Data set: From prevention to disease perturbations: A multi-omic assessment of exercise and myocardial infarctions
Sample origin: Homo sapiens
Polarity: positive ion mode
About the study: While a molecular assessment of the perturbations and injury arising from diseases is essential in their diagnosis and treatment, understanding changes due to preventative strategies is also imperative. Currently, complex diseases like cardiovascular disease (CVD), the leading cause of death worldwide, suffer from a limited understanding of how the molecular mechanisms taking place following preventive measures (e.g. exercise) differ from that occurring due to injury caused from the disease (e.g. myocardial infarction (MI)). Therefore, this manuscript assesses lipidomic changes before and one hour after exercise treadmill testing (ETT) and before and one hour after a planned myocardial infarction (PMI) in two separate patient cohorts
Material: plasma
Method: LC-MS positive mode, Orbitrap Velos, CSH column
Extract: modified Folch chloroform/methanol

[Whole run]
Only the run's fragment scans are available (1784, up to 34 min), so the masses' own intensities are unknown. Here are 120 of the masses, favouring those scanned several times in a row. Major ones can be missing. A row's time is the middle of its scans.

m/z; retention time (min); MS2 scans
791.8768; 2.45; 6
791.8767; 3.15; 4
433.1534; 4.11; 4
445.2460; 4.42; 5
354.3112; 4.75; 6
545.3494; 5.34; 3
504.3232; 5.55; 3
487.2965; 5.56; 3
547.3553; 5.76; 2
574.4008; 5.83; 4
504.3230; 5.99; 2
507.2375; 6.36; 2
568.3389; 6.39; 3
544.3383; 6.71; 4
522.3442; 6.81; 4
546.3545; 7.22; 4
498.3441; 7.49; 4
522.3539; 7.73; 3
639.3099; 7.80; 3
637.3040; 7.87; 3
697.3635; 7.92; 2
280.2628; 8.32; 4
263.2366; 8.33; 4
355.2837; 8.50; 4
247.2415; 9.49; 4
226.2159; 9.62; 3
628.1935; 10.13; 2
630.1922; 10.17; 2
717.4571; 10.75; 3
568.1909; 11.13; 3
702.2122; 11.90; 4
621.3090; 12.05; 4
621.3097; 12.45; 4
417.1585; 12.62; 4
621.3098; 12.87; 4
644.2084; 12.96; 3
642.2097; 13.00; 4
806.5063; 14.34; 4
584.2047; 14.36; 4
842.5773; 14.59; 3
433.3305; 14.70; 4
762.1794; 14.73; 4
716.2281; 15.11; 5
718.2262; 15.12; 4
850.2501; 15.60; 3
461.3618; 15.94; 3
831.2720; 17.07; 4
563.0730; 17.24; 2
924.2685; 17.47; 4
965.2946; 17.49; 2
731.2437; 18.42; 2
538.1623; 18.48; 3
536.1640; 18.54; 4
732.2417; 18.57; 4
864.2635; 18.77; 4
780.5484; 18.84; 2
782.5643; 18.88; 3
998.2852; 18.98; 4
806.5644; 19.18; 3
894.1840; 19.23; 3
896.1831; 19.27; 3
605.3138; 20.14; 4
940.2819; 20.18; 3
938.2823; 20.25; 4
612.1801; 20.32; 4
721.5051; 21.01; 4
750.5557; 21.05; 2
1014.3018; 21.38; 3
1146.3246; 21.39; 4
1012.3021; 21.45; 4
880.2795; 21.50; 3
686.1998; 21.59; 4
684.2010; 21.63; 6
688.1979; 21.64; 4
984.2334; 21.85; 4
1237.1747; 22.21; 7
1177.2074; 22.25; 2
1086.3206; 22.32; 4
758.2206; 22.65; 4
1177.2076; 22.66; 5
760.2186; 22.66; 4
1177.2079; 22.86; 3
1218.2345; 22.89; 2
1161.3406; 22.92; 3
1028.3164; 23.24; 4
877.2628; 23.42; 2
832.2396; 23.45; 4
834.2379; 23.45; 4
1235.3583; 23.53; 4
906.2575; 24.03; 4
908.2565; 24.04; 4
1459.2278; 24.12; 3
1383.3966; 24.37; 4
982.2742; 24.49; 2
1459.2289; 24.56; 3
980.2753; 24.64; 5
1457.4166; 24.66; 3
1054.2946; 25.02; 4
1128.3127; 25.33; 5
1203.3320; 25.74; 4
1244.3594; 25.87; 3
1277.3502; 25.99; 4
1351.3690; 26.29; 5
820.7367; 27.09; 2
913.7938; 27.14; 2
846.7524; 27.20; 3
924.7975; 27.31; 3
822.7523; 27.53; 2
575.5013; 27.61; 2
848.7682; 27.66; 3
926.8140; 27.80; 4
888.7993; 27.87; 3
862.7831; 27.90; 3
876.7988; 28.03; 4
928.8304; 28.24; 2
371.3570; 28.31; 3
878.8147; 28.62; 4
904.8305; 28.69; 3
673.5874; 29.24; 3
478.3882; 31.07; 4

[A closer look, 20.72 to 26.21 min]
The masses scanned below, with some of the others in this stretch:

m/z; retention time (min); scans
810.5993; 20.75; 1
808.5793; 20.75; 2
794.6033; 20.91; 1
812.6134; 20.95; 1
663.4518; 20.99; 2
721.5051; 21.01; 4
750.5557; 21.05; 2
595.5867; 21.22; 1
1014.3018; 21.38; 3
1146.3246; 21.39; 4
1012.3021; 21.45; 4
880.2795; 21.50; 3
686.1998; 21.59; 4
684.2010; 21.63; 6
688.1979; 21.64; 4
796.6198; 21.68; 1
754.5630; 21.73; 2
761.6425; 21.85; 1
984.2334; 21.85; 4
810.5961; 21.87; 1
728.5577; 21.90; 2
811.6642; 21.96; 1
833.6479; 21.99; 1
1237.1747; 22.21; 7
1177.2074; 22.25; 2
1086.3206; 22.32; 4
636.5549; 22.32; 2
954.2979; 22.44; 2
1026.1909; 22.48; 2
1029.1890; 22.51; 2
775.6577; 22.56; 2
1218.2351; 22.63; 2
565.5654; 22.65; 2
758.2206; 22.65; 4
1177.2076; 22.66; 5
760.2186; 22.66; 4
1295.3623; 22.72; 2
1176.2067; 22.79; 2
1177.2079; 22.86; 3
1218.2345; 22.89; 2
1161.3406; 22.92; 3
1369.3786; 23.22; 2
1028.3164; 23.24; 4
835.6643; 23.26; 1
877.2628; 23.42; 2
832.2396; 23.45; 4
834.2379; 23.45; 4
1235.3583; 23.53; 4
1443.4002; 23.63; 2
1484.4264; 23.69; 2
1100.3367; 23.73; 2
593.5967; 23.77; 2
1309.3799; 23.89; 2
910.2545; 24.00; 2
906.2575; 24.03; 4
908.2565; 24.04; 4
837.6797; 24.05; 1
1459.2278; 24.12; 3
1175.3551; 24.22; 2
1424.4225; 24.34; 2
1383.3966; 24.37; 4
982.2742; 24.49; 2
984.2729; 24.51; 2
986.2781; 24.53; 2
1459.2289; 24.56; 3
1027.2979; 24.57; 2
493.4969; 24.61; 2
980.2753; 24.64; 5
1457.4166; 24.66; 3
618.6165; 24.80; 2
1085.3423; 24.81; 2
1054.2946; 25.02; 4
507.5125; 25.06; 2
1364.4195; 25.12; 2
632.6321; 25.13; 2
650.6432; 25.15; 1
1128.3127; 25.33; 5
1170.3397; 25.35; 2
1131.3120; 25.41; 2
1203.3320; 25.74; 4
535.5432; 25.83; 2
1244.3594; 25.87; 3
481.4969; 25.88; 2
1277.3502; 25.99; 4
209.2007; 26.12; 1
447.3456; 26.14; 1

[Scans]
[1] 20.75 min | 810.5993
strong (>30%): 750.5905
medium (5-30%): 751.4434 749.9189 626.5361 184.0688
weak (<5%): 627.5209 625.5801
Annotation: Tentative composition C46H85NO8P+. (p = 0.81)

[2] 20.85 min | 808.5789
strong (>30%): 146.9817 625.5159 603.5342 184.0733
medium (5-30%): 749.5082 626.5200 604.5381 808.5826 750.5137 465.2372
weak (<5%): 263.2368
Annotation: Ion formula C44H84NNaO8P+; adduct and structure open. (p = 0.95).
Annotated peaks: 808.5826 C44H84NNaO8P+ precursor; 749.5082 C41H75NaO8P+ loss of C3H9N; 465.2372 C23H39NaO6P+; 146.9817 C2H5NaO4P+

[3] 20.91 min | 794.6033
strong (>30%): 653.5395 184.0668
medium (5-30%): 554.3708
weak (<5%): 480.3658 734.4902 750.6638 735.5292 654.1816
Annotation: Tentatively the lipid PC 38:3 (C46H86NO8P, [M+H-H2O]+). This scan alone may not settle the call. (p = 0.67).
Annotated peaks: 554.3708 C31H55O6P+•

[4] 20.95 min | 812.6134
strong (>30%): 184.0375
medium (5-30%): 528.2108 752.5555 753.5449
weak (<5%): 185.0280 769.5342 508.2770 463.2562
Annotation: Likely the lipid PC 38:3 (C46H86NO8P, [M+H]+). This scan alone may not settle the call. (p = 0.89).
Annotated peaks: 753.5449 C43H78O8P+ loss of C3H9N; 752.5555 C43H79NO7P+ loss of C3H8O; 184.0375 C4H11NO5P+

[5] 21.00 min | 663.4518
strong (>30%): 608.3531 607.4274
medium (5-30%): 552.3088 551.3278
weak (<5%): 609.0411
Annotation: Ion formula C42H64O4P+; adduct and structure open. This scan alone may not settle the call. Some main peaks are unassigned, so the spectrum may be mixed.

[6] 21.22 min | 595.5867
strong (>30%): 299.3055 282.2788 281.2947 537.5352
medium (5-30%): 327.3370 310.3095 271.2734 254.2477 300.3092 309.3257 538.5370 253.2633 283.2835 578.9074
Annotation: Candidate ion formulas, none certain: C36H75N4O2+, score 0.18.

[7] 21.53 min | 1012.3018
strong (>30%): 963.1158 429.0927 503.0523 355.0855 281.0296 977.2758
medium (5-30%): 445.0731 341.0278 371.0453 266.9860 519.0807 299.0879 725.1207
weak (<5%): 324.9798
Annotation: Likely siloxane background ion. This scan alone may not settle the call. (p = 0.93)

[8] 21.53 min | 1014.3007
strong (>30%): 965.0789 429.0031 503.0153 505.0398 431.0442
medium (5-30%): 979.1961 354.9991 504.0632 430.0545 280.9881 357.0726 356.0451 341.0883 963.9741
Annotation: Likely siloxane background ion. This scan alone may not settle the call. (p = 0.93)

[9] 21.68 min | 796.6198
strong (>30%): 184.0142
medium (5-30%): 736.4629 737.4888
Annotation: Tentative composition C46H87NO7P+.

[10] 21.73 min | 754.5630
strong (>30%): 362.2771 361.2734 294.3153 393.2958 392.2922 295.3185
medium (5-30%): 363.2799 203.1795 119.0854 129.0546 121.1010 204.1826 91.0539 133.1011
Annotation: Small ions: 133.1011 C10H13+, 129.0546 C6H9O3+, 121.1010 C9H13+, 119.0854 C9H11+, 91.0539 C7H7+.

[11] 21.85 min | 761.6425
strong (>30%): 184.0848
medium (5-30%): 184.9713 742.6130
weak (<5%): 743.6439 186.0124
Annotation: Likely the lipid SM 38:1;O2 (C43H87N2O6P, [M+H]+). What was isolated is the M+2 isotope of that ion. (p = 0.87)

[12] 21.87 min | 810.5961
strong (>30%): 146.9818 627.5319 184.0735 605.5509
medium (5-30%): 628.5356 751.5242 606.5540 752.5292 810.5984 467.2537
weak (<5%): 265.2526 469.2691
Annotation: Ion formula C44H86NNaO8P+; adduct and structure open. This scan alone may not settle the call. (p = 0.92).
Annotated peaks: 810.5984 C44H86NNaO8P+ precursor; 751.5242 C41H77NaO8P+ loss of C3H9N; 605.5509 C39H73O4+; 467.2537 C23H41NaO6P+; 146.9818 C2H5NaO4P+

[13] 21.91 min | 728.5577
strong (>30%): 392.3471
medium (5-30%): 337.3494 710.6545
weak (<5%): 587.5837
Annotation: Tentative composition C41H79NO7P+. This scan alone may not settle the call.

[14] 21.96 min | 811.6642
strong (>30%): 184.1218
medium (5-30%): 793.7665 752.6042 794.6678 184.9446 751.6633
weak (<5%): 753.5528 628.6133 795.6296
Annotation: Tentative composition C47H92N2O6P+. This scan alone may not settle the call.

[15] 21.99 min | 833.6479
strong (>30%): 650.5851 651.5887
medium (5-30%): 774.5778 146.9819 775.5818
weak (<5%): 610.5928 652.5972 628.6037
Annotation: C47H91N2NaO6P+; most likely C47H91N2O6P as [M+Na]+. No structure assigned. (p = 1.00).
Annotated peaks: 774.5778 C44H82NNaO6P+ loss of C3H9N; 146.9819 C2H5NaO4P+

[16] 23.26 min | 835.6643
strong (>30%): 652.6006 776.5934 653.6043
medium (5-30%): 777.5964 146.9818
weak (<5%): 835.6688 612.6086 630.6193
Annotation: C47H93N2NaO6P+; most likely C47H93N2O6P as [M+Na]+. No structure assigned. (p = 0.95). Likely class: Sphingolipids.
Annotated peaks: 835.6688 C47H93N2NaO6P+ precursor; 776.5934 C44H84NNaO6P+ loss of C3H9N; 146.9818 C2H5NaO4P+

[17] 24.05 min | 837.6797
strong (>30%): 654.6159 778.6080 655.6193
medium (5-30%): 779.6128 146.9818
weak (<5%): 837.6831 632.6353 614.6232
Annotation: C47H95N2NaO6P+; most likely C47H95N2O6P as [M+Na]+. No structure assigned. (p = 0.99). Likely class: Sphingolipids.
Annotated peaks: 837.6831 C47H95N2NaO6P+ precursor; 778.6080 C44H86NNaO6P+ loss of C3H9N; 146.9818 C2H5NaO4P+

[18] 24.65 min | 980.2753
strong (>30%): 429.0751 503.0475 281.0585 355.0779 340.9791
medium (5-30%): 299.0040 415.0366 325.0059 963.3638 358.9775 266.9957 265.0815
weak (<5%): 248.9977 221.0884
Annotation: Likely siloxane background ion. This scan alone may not settle the call. (p = 0.93)

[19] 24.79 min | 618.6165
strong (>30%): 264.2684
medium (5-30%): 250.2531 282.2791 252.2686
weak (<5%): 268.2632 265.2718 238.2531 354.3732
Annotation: [M+H-H2O]+ of Cer 18:1;O2/23:0, C41H81NO3 (rule-based lipid annotation). Double-bond positions are not determined.
Annotated peaks: 282.2791 C18H36NO+; 268.2632 C17H34NO+; 264.2684 C18H34N+; 252.2686 C17H34N+; 250.2531 C17H32N+

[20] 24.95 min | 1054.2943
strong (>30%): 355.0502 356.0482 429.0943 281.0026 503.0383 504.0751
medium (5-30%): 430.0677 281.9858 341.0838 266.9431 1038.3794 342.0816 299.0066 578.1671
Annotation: Likely siloxane background ion. This scan alone may not settle the call. (p = 0.93)

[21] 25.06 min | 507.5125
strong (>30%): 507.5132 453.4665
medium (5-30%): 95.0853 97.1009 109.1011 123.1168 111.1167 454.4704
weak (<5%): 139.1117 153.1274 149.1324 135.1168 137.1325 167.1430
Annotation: Tentative composition C34H67O2+. (p = 0.52).
Annotated peaks: 507.5132 C34H67O2+ precursor; 453.4665 C30H61O2+ loss of C4H6; 167.1430 C11H19O+; 153.1274 C10H17O+; 149.1324 C11H17+; 139.1117 C9H15O+; 137.1325 C10H17+; 135.1168 C10H15+; 123.1168 C9H15+; 111.1167 C8H15+; 109.1011 C8H13+; 97.1009 C7H13+; 95.0853 C7H11+

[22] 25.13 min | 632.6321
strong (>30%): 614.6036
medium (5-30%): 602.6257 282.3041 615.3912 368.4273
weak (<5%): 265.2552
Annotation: Tentative composition C42H82NO2+. This scan alone may not settle the call.

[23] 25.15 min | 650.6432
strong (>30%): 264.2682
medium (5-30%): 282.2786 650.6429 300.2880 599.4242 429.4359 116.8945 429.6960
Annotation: Cer 18:1;O2/24:0, C42H83NO3, [M+H]+; ceramide by its class-specific fragments. Double-bond positions are not determined.
Annotated peaks: 650.6429 C42H84NO3+ precursor; 300.2880 C18H38NO2+; 282.2786 C18H36NO+; 264.2682 C18H34N+

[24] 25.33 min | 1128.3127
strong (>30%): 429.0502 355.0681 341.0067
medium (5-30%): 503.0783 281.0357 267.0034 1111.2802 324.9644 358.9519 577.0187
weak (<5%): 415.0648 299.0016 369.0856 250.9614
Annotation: Likely siloxane background ion. This scan alone may not settle the call. (p = 0.93)

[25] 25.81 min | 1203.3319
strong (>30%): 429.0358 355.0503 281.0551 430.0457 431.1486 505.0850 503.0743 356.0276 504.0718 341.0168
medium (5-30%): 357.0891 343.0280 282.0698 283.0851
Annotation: Likely siloxane background ion. This scan alone may not settle the call. (p = 0.93)

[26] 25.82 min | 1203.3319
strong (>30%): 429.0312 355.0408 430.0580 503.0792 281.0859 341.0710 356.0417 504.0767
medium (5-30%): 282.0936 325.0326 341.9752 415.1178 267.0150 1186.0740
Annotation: Likely siloxane background ion. This scan alone may not settle the call. (p = 0.93)

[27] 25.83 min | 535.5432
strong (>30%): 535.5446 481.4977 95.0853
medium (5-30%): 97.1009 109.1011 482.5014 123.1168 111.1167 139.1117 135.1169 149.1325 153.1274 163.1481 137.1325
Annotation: Likely inorganic or metal-containing ion. This scan alone may not settle the call. (p = 0.77)

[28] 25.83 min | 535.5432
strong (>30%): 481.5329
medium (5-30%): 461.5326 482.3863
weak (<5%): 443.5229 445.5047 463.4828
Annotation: Likely inorganic or metal-containing ion. This scan alone may not settle the call. (p = 0.78)

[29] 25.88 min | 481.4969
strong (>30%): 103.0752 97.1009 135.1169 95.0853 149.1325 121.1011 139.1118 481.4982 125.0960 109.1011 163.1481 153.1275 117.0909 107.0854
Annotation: Tentative composition C32H65O2+. (p = 0.81).
Annotated peaks: 481.4982 C32H65O2+ precursor; 163.1481 C12H19+; 153.1275 C10H17O+; 149.1325 C11H17+; 139.1118 C9H15O+; 135.1169 C10H15+; 125.0960 C8H13O+; 121.1011 C9H13+; 117.0909 C6H13O2+; 109.1011 C8H13+; 107.0854 C8H11+; 103.0752 C5H11O2+; 97.1009 C7H13+; 95.0853 C7H11+

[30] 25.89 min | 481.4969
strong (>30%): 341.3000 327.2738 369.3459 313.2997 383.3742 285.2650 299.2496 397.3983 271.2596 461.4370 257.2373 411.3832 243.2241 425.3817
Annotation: Tentative composition C32H65O2+. This scan alone may not settle the call. Some main peaks are unassigned, so the spectrum may be mixed.

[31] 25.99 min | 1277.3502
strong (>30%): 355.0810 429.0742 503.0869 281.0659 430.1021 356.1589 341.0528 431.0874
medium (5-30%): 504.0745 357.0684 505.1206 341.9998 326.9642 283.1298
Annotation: Likely siloxane background ion. This scan alone may not settle the call. (p = 0.93)

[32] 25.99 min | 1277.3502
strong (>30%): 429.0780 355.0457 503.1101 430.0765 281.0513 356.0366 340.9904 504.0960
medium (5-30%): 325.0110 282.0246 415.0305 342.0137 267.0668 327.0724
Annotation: Likely siloxane background ion. This scan alone may not settle the call. (p = 0.93)

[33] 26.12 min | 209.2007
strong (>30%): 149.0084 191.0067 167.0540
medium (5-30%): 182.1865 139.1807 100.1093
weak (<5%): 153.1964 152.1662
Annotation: Ion formula C13H25N2+; adduct and structure open. This scan alone may not settle the call. Some main peaks are unassigned, so the spectrum may be mixed.

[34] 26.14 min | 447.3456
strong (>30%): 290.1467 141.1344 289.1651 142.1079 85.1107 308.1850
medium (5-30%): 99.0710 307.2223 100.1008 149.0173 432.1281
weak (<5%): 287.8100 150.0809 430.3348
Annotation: Tentative composition C28H47O4+. This scan alone may not settle the call. Some main peaks are unassigned, so the spectrum may be mixed.

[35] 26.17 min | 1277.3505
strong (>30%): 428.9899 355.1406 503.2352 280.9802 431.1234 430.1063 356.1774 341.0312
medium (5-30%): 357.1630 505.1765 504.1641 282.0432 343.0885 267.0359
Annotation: Likely siloxane background ion. This scan alone may not settle the call. (p = 0.93)

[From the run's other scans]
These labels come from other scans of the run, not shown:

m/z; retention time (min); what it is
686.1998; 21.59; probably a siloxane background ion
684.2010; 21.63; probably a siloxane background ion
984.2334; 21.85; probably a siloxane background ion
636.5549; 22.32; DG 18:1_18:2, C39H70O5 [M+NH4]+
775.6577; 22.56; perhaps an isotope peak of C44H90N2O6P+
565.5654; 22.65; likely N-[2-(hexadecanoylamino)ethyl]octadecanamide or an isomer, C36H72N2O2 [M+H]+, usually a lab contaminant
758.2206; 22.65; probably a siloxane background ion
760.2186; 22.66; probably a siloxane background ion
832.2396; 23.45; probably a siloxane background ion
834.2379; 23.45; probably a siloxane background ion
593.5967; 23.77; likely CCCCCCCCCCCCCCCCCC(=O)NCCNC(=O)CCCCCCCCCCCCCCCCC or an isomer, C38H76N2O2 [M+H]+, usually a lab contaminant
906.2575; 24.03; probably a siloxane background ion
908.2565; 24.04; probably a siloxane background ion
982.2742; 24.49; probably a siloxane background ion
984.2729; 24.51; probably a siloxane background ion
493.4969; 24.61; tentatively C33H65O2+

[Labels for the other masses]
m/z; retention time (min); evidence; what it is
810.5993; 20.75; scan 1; tentatively C46H85NO8P+
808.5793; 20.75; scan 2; C44H84NNaO8P+
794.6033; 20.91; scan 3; tentatively PC 38:3, C46H86NO8P [M+H-H2O]+
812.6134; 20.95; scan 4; likely PC 38:3, C46H86NO8P [M+H]+
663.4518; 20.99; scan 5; probably C42H64O4P+ (the spectrum may be mixed)
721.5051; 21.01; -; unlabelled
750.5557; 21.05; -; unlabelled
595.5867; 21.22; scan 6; unlabelled
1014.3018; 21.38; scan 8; probably a siloxane background ion
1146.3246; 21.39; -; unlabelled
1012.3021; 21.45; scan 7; probably a siloxane background ion
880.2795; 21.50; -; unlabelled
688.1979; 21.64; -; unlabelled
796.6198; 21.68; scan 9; tentatively C46H87NO7P+
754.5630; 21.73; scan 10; unlabelled
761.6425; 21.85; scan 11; perhaps an isotope peak of C43H88N2O6P+
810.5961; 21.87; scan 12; probably C44H86NNaO8P+
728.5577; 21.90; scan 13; tentatively C41H79NO7P+
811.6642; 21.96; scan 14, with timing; probably [M+H]+ of the molecule that gives 833.6479 (C47H91N2O6P)
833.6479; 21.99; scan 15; probably C47H91N2O6P [M+Na]+
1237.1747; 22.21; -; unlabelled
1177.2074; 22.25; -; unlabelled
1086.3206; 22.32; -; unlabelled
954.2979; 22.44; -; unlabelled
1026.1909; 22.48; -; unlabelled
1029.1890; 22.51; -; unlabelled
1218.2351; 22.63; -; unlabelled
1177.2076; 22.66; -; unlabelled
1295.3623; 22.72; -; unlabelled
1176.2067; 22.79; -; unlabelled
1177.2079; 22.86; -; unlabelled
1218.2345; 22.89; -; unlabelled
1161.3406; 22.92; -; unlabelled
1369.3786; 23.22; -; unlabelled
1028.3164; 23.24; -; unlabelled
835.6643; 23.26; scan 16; probably C47H93N2O6P [M+Na]+
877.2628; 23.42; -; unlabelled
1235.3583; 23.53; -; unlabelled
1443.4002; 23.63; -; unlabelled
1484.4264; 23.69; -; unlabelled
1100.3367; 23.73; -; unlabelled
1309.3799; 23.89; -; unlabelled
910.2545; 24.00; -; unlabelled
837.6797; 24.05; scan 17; probably C47H95N2O6P [M+Na]+
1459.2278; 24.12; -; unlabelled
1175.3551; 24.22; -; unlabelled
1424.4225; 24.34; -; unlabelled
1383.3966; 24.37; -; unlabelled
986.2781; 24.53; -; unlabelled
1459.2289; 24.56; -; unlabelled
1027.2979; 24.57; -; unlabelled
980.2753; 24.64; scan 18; probably a siloxane background ion
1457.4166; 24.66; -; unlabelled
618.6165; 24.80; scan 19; Cer 18:1;O2/23:0, C41H81NO3 [M+H-H2O]+
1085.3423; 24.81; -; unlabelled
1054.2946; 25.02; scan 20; probably a siloxane background ion
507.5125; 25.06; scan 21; tentatively C34H67O2+
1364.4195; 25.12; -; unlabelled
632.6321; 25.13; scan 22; tentatively C42H82NO2+
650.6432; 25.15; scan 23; Cer 18:1;O2/24:0, C42H83NO3 [M+H]+
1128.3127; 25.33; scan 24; probably a siloxane background ion
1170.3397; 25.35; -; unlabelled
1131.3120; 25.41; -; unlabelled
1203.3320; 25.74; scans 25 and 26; probably a siloxane background ion
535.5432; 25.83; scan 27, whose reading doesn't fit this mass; unlabelled
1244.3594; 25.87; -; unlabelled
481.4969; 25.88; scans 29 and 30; tentatively C32H65O2+
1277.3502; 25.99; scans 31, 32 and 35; probably a siloxane background ion
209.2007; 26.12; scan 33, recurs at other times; probably C13H25N2+ (the spectrum may be mixed) (perhaps background, or a peak's tail)
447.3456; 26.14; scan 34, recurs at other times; tentatively C28H47O4+ (the spectrum may be mixed) (perhaps background, or a peak's tail)

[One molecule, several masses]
- At 21.99 min, 2 masses probably come from one molecule, C47H91N2O6P: 833.6479 [M+Na]+ and 811.6642 [M+H]+.